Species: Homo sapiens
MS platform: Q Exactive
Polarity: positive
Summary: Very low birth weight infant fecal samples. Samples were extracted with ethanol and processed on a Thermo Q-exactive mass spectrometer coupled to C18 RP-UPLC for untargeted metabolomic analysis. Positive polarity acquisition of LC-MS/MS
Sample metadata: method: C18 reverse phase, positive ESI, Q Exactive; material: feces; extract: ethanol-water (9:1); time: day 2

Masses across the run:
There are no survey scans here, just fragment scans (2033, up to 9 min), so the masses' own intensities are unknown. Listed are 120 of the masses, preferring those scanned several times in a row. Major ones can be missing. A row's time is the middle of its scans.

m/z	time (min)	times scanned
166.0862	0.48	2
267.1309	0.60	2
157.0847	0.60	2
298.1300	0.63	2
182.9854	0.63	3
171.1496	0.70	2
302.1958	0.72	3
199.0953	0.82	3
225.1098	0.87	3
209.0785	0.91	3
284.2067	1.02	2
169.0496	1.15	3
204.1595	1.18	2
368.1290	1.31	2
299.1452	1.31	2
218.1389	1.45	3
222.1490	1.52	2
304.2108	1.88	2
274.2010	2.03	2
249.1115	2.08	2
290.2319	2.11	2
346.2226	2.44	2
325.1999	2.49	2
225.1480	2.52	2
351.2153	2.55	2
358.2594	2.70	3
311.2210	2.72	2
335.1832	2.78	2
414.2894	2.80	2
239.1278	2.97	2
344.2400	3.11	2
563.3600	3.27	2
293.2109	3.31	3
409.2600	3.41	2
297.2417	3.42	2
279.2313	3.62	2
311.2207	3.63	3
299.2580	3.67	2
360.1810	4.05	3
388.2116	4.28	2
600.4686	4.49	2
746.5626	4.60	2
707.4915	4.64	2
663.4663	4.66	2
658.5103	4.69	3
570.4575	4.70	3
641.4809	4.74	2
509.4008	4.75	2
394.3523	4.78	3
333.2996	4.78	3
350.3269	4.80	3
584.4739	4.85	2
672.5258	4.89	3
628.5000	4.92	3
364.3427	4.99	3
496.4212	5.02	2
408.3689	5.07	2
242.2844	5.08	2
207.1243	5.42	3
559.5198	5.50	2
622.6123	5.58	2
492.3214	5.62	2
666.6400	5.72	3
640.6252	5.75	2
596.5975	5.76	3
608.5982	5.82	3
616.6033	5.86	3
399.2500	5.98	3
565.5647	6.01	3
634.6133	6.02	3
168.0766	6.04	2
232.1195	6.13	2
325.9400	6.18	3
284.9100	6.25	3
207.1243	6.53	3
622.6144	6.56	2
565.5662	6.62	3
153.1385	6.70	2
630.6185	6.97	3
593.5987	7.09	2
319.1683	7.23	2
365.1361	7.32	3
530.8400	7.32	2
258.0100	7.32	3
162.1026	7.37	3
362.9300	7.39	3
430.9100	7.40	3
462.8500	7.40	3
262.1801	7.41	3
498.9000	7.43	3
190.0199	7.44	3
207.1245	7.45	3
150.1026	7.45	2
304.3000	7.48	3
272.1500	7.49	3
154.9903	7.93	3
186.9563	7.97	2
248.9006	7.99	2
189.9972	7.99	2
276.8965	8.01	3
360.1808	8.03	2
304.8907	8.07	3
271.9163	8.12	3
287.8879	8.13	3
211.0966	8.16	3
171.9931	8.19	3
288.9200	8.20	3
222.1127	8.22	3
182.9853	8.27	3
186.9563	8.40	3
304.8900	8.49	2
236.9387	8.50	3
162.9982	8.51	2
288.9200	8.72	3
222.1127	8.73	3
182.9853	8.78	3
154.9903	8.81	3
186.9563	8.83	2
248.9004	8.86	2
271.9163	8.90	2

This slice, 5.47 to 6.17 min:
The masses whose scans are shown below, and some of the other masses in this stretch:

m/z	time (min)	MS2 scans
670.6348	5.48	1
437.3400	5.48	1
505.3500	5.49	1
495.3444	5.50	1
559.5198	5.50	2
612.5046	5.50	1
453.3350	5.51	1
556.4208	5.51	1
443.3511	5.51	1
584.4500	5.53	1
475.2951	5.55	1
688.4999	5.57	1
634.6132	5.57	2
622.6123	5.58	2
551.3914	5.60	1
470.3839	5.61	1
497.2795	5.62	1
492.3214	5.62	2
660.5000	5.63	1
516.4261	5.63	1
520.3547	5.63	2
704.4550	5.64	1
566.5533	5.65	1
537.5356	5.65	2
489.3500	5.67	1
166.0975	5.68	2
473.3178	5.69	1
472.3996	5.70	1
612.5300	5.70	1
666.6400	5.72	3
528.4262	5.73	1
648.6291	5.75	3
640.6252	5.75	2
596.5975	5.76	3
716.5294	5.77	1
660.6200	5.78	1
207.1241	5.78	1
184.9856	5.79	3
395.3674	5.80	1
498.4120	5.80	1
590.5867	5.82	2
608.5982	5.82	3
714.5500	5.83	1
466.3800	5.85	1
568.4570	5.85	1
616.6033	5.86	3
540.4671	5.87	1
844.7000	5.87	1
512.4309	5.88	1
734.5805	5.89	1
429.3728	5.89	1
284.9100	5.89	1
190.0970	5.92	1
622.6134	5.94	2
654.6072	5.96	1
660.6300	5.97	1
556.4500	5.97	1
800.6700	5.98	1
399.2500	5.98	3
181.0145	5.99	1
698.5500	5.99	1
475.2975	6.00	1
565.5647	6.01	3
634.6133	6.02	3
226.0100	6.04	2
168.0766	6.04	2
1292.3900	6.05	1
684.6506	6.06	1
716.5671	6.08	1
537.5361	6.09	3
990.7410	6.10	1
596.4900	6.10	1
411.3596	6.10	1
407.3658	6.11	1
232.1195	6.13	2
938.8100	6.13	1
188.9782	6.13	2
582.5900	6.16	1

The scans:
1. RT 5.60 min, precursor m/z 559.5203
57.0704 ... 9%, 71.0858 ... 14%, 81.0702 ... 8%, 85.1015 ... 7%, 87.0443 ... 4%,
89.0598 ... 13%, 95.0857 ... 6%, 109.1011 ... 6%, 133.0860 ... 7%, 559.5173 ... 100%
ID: Ion formula probably C34H68N2NaO2+. Another ion of the same compound would help confirm this.
Peak formulas, by exact mass: 559.5173 = precursor | 109.1011 = C8H13+ | 95.0857 = C7H11+ | 87.0443 = C4H7O2+ | 85.1015 = C6H13+ | 81.0702 = C6H9+ | 71.0858 = C5H11+ | 57.0704 = C4H9+

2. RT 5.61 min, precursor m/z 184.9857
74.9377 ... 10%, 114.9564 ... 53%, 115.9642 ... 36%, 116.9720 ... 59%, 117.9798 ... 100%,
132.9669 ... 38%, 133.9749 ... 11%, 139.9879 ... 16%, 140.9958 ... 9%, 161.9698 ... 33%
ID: Likely inorganic or metal-containing ion.

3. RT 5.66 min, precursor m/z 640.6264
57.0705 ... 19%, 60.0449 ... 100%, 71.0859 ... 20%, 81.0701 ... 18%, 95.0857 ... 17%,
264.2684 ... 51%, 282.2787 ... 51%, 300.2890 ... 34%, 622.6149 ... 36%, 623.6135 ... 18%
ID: A weak lead: Cer 40:0;O3, C40H81NO4, [M+H]+.
Peak formulas, by exact mass: 622.6149 = C40H80NO3+ (H2O lost) | 300.2890 = C18H38NO2+ | 282.2787 = C18H36NO+ | 264.2684 = C18H34N+ | 95.0857 = C7H11+ | 81.0701 = C6H9+ | 71.0859 = C5H11+ | 60.0449 = C2H6NO+ | 57.0705 = C4H9+

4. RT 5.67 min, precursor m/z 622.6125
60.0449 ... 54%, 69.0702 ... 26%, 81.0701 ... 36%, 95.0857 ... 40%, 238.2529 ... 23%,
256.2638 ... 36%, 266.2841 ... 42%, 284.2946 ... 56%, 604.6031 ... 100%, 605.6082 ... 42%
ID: Composition C40H80NO3+; not identified further.
Peak formulas, by exact mass: 604.6031 = C40H78NO2+ (H2O lost) | 284.2946 = C18H38NO+ | 266.2841 = C18H36N+ | 256.2638 = C16H34NO+ | 238.2529 = C16H32N+ | 95.0857 = C7H11+ | 81.0701 = C6H9+ | 69.0702 = C5H9+ | 60.0449 = C2H6NO+

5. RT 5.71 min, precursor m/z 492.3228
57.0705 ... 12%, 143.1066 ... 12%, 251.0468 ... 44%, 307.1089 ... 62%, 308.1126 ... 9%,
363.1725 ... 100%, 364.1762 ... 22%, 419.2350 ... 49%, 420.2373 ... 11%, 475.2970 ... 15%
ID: [M+NH4]+ of C28H43O4P; best candidate, uncertain: bis(2,4-ditert-butylphenyl) hydrogen phosphate, CC(C)(C)c1ccc(OP(=O)(O)Oc2ccc(C(C)(C)C)cc2C(C)(C)C)c(C(C)(C)C)c1.
Possible structures for C28H43O4P [M+NH4]+ (probability): bis(2,4-ditert-butylphenyl) hydrogen phosphate, CC(C)(C)c1ccc(OP(=O)(O)Oc2ccc(C(C)(C)C)cc2C(C)(C)C)c(C(C)(C)C)c1 (0.64) | bis(2,6-ditert-butylphenyl) hydrogen phosphate, CC(C)(C)c1cccc(C(C)(C)C)c1OP(=O)(O)Oc1c(C(C)(C)C)cccc1C(C)(C)C (0.04) | bis(3,5-ditert-butylphenyl) hydrogen phosphate, CC(C)(C)c1cc(OP(=O)(O)Oc2cc(C(C)(C)C)cc(C(C)(C)C)c2)cc(C(C)(C)C)c1 (0.03) | none of these (0.29)
Peak formulas, by exact mass: 475.2970 = C28H44O4P+ (NH3 lost) | 419.2350 = C24H36O4P+ (C4H11N lost) | 363.1725 = C20H28O4P+ | 307.1089 = C16H20O4P+ | 251.0468 = C12H12O4P+ | 57.0705 = C4H9+

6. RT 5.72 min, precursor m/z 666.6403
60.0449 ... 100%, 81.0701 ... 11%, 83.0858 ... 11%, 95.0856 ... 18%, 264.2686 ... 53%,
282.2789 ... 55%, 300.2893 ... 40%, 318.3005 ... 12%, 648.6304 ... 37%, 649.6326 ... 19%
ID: A weak lead: Cer 42:1;O3, C42H83NO4, [M+H]+.
Peak formulas, by exact mass: 648.6304 = C42H82NO3+ (H2O lost) | 318.3005 = C18H40NO3+ | 300.2893 = C18H38NO2+ | 282.2789 = C18H36NO+ | 264.2686 = C18H34N+ | 95.0856 = C7H11+ | 83.0858 = C6H11+ | 81.0701 = C6H9+ | 60.0449 = C2H6NO+

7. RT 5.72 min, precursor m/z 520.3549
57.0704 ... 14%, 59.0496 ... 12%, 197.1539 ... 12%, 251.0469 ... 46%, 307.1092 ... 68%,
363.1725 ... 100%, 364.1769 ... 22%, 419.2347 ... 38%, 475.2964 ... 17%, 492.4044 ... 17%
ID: [M+NH4]+ of C30H47O4P; best candidate, uncertain: bis(2,4-ditert-butylphenyl) ethyl phosphate, CCOP(=O)(Oc1ccc(C(C)(C)C)cc1C(C)(C)C)Oc1ccc(C(C)(C)C)cc1C(C)(C)C.
Possible structures for C30H47O4P [M+NH4]+ (probability): bis(2,4-ditert-butylphenyl) ethyl phosphate, CCOP(=O)(Oc1ccc(C(C)(C)C)cc1C(C)(C)C)Oc1ccc(C(C)(C)C)cc1C(C)(C)C (0.64) | none of these (0.36)
Peak formulas, by exact mass: 475.2964 = C28H44O4P+ (C2H7N lost) | 419.2347 = C24H36O4P+ | 363.1725 = C20H28O4P+ | 307.1092 = C16H20O4P+ | 251.0469 = C12H12O4P+ | 59.0496 = C3H7O+ | 57.0704 = C4H9+

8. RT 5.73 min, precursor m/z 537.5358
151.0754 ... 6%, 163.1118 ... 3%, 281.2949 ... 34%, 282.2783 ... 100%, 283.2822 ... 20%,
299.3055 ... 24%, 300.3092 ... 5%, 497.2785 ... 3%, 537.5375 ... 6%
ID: Tentatively N-[2-(hexadecanoylamino)ethyl]hexadecanamide, CCCCCCCCCCCCCCCC(=O)NCCNC(=O)CCCCCCCCCCCCCCC or a related isomer (C34H68N2O2, [M+H]+).
Peak formulas, by exact mass: 537.5375 = precursor | 299.3055 = C18H39N2O+ | 282.2783 = C18H36NO+ | 281.2949 = C18H37N2+ | 151.0754 = C9H11O2+

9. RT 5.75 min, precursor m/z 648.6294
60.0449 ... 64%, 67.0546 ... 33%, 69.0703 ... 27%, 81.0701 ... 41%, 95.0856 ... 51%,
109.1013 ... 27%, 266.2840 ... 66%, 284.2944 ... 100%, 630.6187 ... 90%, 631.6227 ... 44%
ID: Composition C42H82NO3+; not identified further.
Peak formulas, by exact mass: 630.6187 = C42H80NO2+ (H2O lost) | 284.2944 = C18H38NO+ | 266.2840 = C18H36N+ | 109.1013 = C8H13+ | 95.0856 = C7H11+ | 81.0701 = C6H9+ | 69.0703 = C5H9+ | 67.0546 = C5H7+ | 60.0449 = C2H6NO+

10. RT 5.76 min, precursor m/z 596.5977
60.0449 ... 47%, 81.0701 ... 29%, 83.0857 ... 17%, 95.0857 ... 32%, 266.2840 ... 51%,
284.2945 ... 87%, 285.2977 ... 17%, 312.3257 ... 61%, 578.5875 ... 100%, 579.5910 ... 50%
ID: C38H78NO3+; most likely C38H77NO3 as [M+H]+. No structure assigned.
Peak formulas, by exact mass: 578.5875 = C38H76NO2+ (H2O lost) | 312.3257 = C20H42NO+ | 284.2945 = C18H38NO+ | 266.2840 = C18H36N+ | 95.0857 = C7H11+ | 83.0857 = C6H11+ | 81.0701 = C6H9+ | 60.0449 = C2H6NO+

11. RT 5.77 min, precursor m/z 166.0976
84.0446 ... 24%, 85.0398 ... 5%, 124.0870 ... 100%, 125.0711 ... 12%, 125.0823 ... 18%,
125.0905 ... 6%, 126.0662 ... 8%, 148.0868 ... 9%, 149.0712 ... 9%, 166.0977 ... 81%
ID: Composition C8H12N3O+; not identified further.
Peak formulas, by exact mass: 166.0977 = precursor | 149.0712 = C8H9N2O+ (NH3 lost) | 148.0868 = C8H10N3+ (H2O lost) | 126.0662 = C5H8N3O+ (C3H4 lost) | 125.0711 = C6H9N2O+ (C2H3N lost) | 124.0870 = C6H10N3+ (C2H2O lost) | 85.0398 = C3H5N2O+ (C5H7N lost) | 84.0446 = C4H6NO+ (C4H6N2 lost)

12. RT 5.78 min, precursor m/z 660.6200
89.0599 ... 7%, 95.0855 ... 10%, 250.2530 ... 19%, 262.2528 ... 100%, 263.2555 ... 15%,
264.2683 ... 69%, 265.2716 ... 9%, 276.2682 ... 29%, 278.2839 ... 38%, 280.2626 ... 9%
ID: Low-mass fragments fit 95.0855 C7H11+, 89.0599 C4H9O2+. Formula: undetermined. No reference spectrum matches.

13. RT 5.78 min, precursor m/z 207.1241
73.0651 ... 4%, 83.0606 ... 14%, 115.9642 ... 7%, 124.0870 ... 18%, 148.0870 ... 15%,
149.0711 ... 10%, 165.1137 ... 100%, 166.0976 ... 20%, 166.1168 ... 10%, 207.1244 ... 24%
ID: C10H15N4O+; most likely C10H14N4O as [M+H]+. No structure assigned.
Peak formulas, by exact mass: 207.1244 = precursor | 166.0976 = C8H12N3O+ (C2H3N lost) | 165.1137 = C8H13N4+ (C2H2O lost) | 149.0711 = C8H9N2O+ (C2H6N2 lost) | 148.0870 = C8H10N3+ (C2H5NO lost) | 124.0870 = C6H10N3+ (C4H5NO lost) | 83.0606 = C4H7N2+ | 73.0651 = C4H9O+

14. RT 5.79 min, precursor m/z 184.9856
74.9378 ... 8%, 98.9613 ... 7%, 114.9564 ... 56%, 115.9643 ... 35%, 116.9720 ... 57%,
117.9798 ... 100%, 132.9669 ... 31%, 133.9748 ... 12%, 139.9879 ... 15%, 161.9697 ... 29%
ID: Likely inorganic or metal-containing ion.

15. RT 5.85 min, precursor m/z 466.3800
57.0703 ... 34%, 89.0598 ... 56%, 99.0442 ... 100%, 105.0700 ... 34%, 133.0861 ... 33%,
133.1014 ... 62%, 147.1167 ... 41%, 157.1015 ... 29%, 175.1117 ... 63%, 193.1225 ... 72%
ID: Low-mass fragments fit 157.1015 C12H13+, 147.1167 C11H15+, 133.1014 C10H13+, 105.0700 C8H9+, 89.0598 C4H9O2+, 57.0703 C4H9+. Often a marker: 89.0598 (polyethylene glycol unit); isomers are possible. Formula: undetermined. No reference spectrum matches.

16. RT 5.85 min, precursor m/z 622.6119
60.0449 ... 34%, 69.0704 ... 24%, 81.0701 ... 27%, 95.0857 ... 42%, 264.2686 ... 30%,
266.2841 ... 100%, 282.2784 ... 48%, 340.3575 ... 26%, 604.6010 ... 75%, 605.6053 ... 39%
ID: Composition C40H80NO3+; not identified further.
Peak formulas, by exact mass: 604.6010 = C40H78NO2+ (H2O lost) | 340.3575 = C22H46NO+ | 282.2784 = C18H36NO+ | 266.2841 = C18H36N+ | 264.2686 = C18H34N+ | 95.0857 = C7H11+ | 81.0701 = C6H9+ | 69.0704 = C5H9+ | 60.0449 = C2H6NO+

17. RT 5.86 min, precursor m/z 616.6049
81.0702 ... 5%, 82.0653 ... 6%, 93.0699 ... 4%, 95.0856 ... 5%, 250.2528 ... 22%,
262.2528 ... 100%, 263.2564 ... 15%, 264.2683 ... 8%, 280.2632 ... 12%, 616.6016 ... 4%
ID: A weak lead: Cer 41:2;O2, C41H79NO3, [M+H-H2O]+.
Peak formulas, by exact mass: 616.6016 = precursor | 280.2632 = C18H34NO+ | 264.2683 = C18H34N+ | 262.2528 = C18H32N+ | 250.2528 = C17H32N+ | 95.0856 = C7H11+ | 82.0653 = C5H8N+ | 81.0702 = C6H9+

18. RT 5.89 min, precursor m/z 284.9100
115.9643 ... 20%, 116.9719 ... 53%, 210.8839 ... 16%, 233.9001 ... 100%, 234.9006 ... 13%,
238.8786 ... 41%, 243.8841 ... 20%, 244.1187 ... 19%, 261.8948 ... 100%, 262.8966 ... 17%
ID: Likely inorganic or metal-containing ion.

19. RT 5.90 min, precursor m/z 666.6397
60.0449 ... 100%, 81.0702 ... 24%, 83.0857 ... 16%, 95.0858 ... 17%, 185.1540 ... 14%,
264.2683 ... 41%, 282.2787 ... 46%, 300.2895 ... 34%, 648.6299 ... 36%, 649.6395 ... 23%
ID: A weak lead: Cer 42:1;O3, C42H83NO4, [M+H]+.
Peak formulas, by exact mass: 648.6299 = C42H82NO3+ (H2O lost) | 300.2895 = C18H38NO2+ | 282.2787 = C18H36NO+ | 264.2683 = C18H34N+ | 185.1540 = C11H21O2+ | 95.0858 = C7H11+ | 83.0857 = C6H11+ | 81.0702 = C6H9+ | 60.0449 = C2H6NO+

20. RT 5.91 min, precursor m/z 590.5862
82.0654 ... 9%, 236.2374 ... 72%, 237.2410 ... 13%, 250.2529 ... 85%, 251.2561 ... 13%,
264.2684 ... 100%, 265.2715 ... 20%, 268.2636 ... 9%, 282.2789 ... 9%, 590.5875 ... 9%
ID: [M+H-H2O]+ of Cer 39:1;O2, C39H77NO3 (rule-based lipid annotation).
Peak formulas, by exact mass: 590.5875 = precursor | 282.2789 = C18H36NO+ | 268.2636 = C17H34NO+ | 264.2684 = C18H34N+ | 250.2529 = C17H32N+ | 236.2374 = C16H30N+ | 82.0654 = C5H8N+

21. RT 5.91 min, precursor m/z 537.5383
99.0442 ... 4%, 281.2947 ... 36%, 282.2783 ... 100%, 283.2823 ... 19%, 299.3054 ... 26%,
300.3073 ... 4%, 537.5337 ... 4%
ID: Tentatively N-[2-(hexadecanoylamino)ethyl]hexadecanamide, CCCCCCCCCCCCCCCC(=O)NCCNC(=O)CCCCCCCCCCCCCCC or a related isomer (C34H68N2O2, [M+H]+).
Peak formulas, by exact mass: 537.5337 = precursor | 299.3054 = C18H39N2O+ | 282.2783 = C18H36NO+ | 281.2947 = C18H37N2+

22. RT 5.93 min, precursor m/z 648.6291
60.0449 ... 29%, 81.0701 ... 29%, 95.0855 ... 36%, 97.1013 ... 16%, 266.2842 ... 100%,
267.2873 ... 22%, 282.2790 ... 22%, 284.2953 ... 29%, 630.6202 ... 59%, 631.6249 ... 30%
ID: Composition C42H82NO3+; not identified further.
Peak formulas, by exact mass: 630.6202 = C42H80NO2+ (H2O lost) | 284.2953 = C18H38NO+ | 282.2790 = C18H36NO+ | 266.2842 = C18H36N+ | 97.1013 = C7H13+ | 95.0855 = C7H11+ | 81.0701 = C6H9+ | 60.0449 = C2H6NO+

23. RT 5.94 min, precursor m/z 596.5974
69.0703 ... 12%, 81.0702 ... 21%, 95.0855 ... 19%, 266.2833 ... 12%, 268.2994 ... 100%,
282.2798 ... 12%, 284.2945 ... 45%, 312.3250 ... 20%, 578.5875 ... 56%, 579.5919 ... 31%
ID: A weak lead: Cer 38:0;O2, C38H77NO3, [M+H]+.
Peak formulas, by exact mass: 578.5875 = C38H76NO2+ (H2O lost) | 312.3250 = C20H42NO+ | 284.2945 = C18H38NO+ | 282.2798 = C18H36NO+ | 268.2994 = C18H38N+ | 266.2833 = C18H36N+ | 95.0855 = C7H11+ | 81.0702 = C6H9+ | 69.0703 = C5H9+

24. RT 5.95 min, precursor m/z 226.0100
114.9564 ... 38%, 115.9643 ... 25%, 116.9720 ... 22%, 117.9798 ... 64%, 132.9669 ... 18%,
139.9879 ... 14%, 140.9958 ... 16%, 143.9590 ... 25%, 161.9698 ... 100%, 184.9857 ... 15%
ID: Likely inorganic or metal-containing ion.

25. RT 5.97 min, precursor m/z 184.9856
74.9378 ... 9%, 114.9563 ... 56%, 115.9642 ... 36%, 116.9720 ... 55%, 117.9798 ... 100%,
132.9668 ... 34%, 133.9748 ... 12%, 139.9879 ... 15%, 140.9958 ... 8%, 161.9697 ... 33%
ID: Likely inorganic or metal-containing ion.

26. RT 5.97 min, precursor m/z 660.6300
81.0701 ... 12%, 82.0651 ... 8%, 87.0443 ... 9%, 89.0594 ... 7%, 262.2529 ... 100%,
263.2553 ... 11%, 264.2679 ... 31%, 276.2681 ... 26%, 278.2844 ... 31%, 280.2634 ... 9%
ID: A weak lead: Cer 43:3;O2, C43H81NO3, [M+H]+.
Peak formulas, by exact mass: 280.2634 = C18H34NO+ | 278.2844 = C19H36N+ | 276.2681 = C19H34N+ | 264.2679 = C18H34N+ | 262.2529 = C18H32N+ | 87.0443 = C4H7O2+ | 82.0651 = C5H8N+ | 81.0701 = C6H9+

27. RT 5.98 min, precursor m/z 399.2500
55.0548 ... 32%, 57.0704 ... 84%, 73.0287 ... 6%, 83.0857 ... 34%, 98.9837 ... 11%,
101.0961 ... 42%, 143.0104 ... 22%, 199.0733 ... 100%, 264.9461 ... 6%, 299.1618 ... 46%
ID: [M+H]+ of C18H39O7P: Tri(butoxyethyl)phosphate, CCCCOCCOP(=O)(OCCOCCCC)OCCOCCCC. Class: Organic phosphoric acids and derivatives.
Possible structures for C18H39O7P [M+H]+ (probability): Tri(butoxyethyl)phosphate, CCCCOCCOP(=O)(OCCOCCCC)OCCOCCCC (0.97) | none of these (0.03)
Peak formulas, by exact mass: 299.1618 = C12H28O6P+ | 199.0733 = C6H16O5P+ | 143.0104 = C2H8O5P+ | 101.0961 = C6H13O+ | 98.9837 = H4O4P+ | 83.0857 = C6H11+ | 73.0287 = C3H5O2+ | 57.0704 = C4H9+ | 55.0548 = C4H7+

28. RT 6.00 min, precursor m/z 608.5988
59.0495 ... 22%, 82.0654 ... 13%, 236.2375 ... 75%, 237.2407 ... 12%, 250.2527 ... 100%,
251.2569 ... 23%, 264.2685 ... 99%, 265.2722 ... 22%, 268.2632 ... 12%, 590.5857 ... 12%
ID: Appears at about the same time as scan 20, and the two masses fit one molecule, C39H77NO3, as [M+H-H2O]+ there and [M+H]+ here. Level 3: Cer 39:1;O2 | C39H77NO3 | [M+H]+.
Peak formulas, by exact mass: 590.5857 = C39H76NO2+ (H2O lost) | 268.2632 = C17H34NO+ | 264.2685 = C18H34N+ | 250.2527 = C17H32N+ | 236.2375 = C16H30N+ | 82.0654 = C5H8N+ | 59.0495 = C3H7O+

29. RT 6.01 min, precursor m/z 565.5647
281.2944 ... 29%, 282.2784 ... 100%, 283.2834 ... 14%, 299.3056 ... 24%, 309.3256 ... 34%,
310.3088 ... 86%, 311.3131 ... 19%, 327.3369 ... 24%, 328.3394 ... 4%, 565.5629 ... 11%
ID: [M+H]+ of C36H72N2O2; probably N-[2-(hexadecanoylamino)ethyl]octadecanamide, CCCCCCCCCCCCCCCCCC(=O)NCCNC(=O)CCCCCCCCCCCCCCC or a near isomer. Class: Fatty Acyls.
Peak formulas, by exact mass: 565.5629 = precursor | 327.3369 = C20H43N2O+ | 310.3088 = C20H40NO+ | 309.3256 = C20H41N2+ | 299.3056 = C18H39N2O+ | 282.2784 = C18H36NO+ | 281.2944 = C18H37N2+

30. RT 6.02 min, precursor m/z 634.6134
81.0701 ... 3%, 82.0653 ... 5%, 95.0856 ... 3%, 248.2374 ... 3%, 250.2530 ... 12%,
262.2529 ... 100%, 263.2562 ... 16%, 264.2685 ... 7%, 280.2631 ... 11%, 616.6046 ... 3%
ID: C41H80NO3+; most likely C41H79NO3 as [M+H]+. No structure assigned. Class: Fatty Acyls.
Peak formulas, by exact mass: 280.2631 = C18H34NO+ | 264.2685 = C18H34N+ | 262.2529 = C18H32N+ | 250.2530 = C17H32N+ | 82.0653 = C5H8N+

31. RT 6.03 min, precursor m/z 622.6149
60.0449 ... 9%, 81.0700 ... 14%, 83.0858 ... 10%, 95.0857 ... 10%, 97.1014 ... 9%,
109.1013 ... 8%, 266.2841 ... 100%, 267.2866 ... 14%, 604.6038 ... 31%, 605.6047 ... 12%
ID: Probably Cer 40:1;O2, C40H79NO3, as [M+H]+.
Peak formulas, by exact mass: 604.6038 = C40H78NO2+ (H2O lost) | 266.2841 = C18H36N+ | 109.1013 = C8H13+ | 97.1014 = C7H13+ | 95.0857 = C7H11+ | 83.0858 = C6H11+ | 81.0700 = C6H9+ | 60.0449 = C2H6NO+

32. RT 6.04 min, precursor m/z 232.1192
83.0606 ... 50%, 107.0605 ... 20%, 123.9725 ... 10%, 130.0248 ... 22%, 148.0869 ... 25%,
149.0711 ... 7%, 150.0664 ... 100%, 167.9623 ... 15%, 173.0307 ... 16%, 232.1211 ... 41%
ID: C11H14N5O+; most likely C11H13N5O as [M+H]+. No structure assigned.
Peak formulas, by exact mass: 232.1211 = precursor | 150.0664 = C7H8N3O+ (C4H6N2 lost) | 149.0711 = C8H9N2O+ (C3H5N3 lost) | 148.0869 = C8H10N3+ (C3H4N2O lost) | 107.0605 = C6H7N2+ | 83.0606 = C4H7N2+

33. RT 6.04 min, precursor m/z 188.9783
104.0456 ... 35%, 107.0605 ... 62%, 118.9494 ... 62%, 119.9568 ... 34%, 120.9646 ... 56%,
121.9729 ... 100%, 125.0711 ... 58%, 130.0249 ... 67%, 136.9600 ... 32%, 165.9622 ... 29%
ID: Likely inorganic or metal-containing ion.

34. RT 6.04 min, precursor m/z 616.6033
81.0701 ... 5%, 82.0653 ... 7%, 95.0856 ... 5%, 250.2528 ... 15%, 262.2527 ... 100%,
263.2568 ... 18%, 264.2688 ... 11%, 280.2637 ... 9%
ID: A weak lead: Cer 41:2;O2, C41H79NO3, [M+H-H2O]+.
Peak formulas, by exact mass: 280.2637 = C18H34NO+ | 264.2688 = C18H34N+ | 262.2527 = C18H32N+ | 250.2528 = C17H32N+ | 95.0856 = C7H11+ | 82.0653 = C5H8N+ | 81.0701 = C6H9+

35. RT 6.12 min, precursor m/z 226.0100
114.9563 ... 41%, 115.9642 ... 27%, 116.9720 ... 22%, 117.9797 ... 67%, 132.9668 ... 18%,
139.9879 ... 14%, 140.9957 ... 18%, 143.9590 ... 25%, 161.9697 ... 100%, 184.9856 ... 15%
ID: Likely inorganic or metal-containing ion.

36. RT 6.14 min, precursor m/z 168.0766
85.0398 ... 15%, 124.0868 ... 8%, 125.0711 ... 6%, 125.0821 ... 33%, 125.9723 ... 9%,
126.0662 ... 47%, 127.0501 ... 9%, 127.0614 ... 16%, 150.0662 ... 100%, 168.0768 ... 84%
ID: C7H10N3O2+; most likely C7H9N3O2 as [M+H]+. No structure assigned.
Possible structures for C7H9N3O2 [M+H]+ (probability): N-(6-methoxypyrimidin-4-yl)acetamide, COc1cc(NC(C)=O)ncn1 (0.06) | CC(=O)c1c(N)nc(C)[nH]c1=O (in silico) (0.04) | N-(2-methyl-6-oxo-1H-pyrimidin-4-yl)acetamide, CC(=O)Nc1cc(=O)[nH]c(C)n1 (in silico) (0.03) | none of these (0.87)
Peak formulas, by exact mass: 168.0768 = precursor | 150.0662 = C7H8N3O+ (H2O lost) | 127.0501 = C5H7N2O2+ (C2H3N lost) | 126.0662 = C5H8N3O+ (C2H2O lost) | 125.0711 = C6H9N2O+ (HNCO lost) | 124.0868 = C6H10N3+ (CO2 lost) | 85.0398 = C3H5N2O+ (C4H5NO lost)

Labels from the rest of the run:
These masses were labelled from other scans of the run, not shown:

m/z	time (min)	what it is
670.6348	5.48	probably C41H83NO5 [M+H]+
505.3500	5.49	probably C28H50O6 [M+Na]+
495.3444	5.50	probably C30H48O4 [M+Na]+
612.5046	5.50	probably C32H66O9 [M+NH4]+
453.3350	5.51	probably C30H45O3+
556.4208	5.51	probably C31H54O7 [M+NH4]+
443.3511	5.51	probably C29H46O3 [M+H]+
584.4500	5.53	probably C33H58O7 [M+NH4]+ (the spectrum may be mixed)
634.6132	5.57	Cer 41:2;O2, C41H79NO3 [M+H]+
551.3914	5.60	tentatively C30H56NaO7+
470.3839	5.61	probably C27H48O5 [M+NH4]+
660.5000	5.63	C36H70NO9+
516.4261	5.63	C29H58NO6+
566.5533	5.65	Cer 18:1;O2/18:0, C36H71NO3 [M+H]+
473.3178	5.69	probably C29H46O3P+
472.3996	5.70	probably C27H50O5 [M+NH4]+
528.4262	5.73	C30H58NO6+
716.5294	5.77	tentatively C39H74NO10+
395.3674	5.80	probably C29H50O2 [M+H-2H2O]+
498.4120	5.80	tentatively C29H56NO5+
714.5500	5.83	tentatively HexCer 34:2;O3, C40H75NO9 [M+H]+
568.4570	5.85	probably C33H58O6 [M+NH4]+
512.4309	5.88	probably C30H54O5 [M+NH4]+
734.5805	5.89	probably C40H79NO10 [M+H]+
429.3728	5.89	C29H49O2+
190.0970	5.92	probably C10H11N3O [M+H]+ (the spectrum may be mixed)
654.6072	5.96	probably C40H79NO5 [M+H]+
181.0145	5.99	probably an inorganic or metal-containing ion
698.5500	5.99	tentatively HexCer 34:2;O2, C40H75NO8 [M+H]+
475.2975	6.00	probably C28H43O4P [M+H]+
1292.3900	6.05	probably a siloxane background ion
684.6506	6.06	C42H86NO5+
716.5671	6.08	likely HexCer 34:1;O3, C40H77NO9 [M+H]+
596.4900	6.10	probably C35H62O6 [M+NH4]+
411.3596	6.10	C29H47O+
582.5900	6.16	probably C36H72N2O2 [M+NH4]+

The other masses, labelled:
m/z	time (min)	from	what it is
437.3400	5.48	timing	probably [M+H-2H2O]+ of the molecule that gives 495.3444 (C30H48O4)
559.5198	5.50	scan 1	tentatively C34H68N2NaO2+
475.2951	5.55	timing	probably [M+H]+ of the molecule that gives 492.3214 (C28H43O4P), usually a lab contaminant
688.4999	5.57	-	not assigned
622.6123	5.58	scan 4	C40H80NO3+
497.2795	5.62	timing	probably [M+Na]+ of the molecule that gives 492.3214 (C28H43O4P), usually a lab contaminant
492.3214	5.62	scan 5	tentatively bis(2,4-ditert-butylphenyl) hydrogen phosphate, C28H43O4P [M+NH4]+, usually a lab contaminant
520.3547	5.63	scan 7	tentatively bis(2,4-ditert-butylphenyl) ethyl phosphate, C30H47O4P [M+NH4]+, usually a lab contaminant
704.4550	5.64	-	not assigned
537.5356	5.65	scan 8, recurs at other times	tentatively N-[2-(hexadecanoylamino)ethyl]hexadecanamide or an isomer, C34H68N2O2 [M+H]+, usually a lab contaminant (perhaps background, or a peak's tail)
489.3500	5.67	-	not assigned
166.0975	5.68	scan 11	C8H12N3O+
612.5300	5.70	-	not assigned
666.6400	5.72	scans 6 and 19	tentatively Cer 42:1;O3, C42H83NO4 [M+H]+
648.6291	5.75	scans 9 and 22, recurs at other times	C42H82NO3+ (perhaps background, or a peak's tail)
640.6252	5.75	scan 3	tentatively Cer 40:0;O3, C40H81NO4 [M+H]+
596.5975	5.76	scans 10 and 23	tentatively Cer 38:0;O2, C38H77NO3 [M+H]+
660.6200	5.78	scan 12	not assigned
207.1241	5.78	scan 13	probably C10H14N4O [M+H]+
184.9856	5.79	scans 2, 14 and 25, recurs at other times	probably an inorganic or metal-containing ion (perhaps background, or a peak's tail)
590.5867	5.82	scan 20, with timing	probably [M+H-H2O]+ of the molecule that gives 608.5982 (Cer 39:1;O2)
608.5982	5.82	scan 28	Cer 39:1;O2, C39H77NO3 [M+H]+
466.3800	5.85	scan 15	not assigned
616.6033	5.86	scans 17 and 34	tentatively Cer 41:2;O2, C41H79NO3 [M+H-H2O]+
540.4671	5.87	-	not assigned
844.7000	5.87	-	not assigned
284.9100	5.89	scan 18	probably an inorganic or metal-containing ion
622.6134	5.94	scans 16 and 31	likely Cer 40:1;O2, C40H79NO3 [M+H]+
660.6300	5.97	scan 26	tentatively Cer 43:3;O2, C43H81NO3 [M+H]+
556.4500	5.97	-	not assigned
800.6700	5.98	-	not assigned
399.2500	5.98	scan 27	Tri(butoxyethyl)phosphate, C18H39O7P [M+H]+, usually a lab contaminant
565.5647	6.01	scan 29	likely N-[2-(hexadecanoylamino)ethyl]octadecanamide or an isomer, C36H72N2O2 [M+H]+, usually a lab contaminant
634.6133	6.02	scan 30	probably C41H79NO3 [M+H]+
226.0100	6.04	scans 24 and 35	probably an inorganic or metal-containing ion
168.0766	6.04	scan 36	probably C7H9N3O2 [M+H]+
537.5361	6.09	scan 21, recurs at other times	tentatively N-[2-(hexadecanoylamino)ethyl]hexadecanamide or an isomer, C34H68N2O2 [M+H]+, usually a lab contaminant (perhaps background, or a peak's tail)
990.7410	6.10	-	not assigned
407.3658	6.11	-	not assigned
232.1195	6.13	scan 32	probably C11H13N5O [M+H]+
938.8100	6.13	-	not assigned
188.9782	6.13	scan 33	probably an inorganic or metal-containing ion

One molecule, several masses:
- At 5.50 min, 2 masses probably come from one molecule, C30H48O4: 495.3444 [M+Na]+ and 437.3400 [M+H-2H2O]+.
- At 5.62 min, 3 masses probably come from one molecule, tentatively bis(2,4-ditert-butylphenyl) hydrogen phosphate (C28H43O4P), usually a lab contaminant: 492.3214 [M+NH4]+, 475.2951 [M+H]+ and 497.2795 [M+Na]+.
- At 5.82 min, 2 masses probably come from one molecule, Cer 39:1;O2 (C39H77NO3): 608.5982 [M+H]+ and 590.5867 [M+H-H2O]+.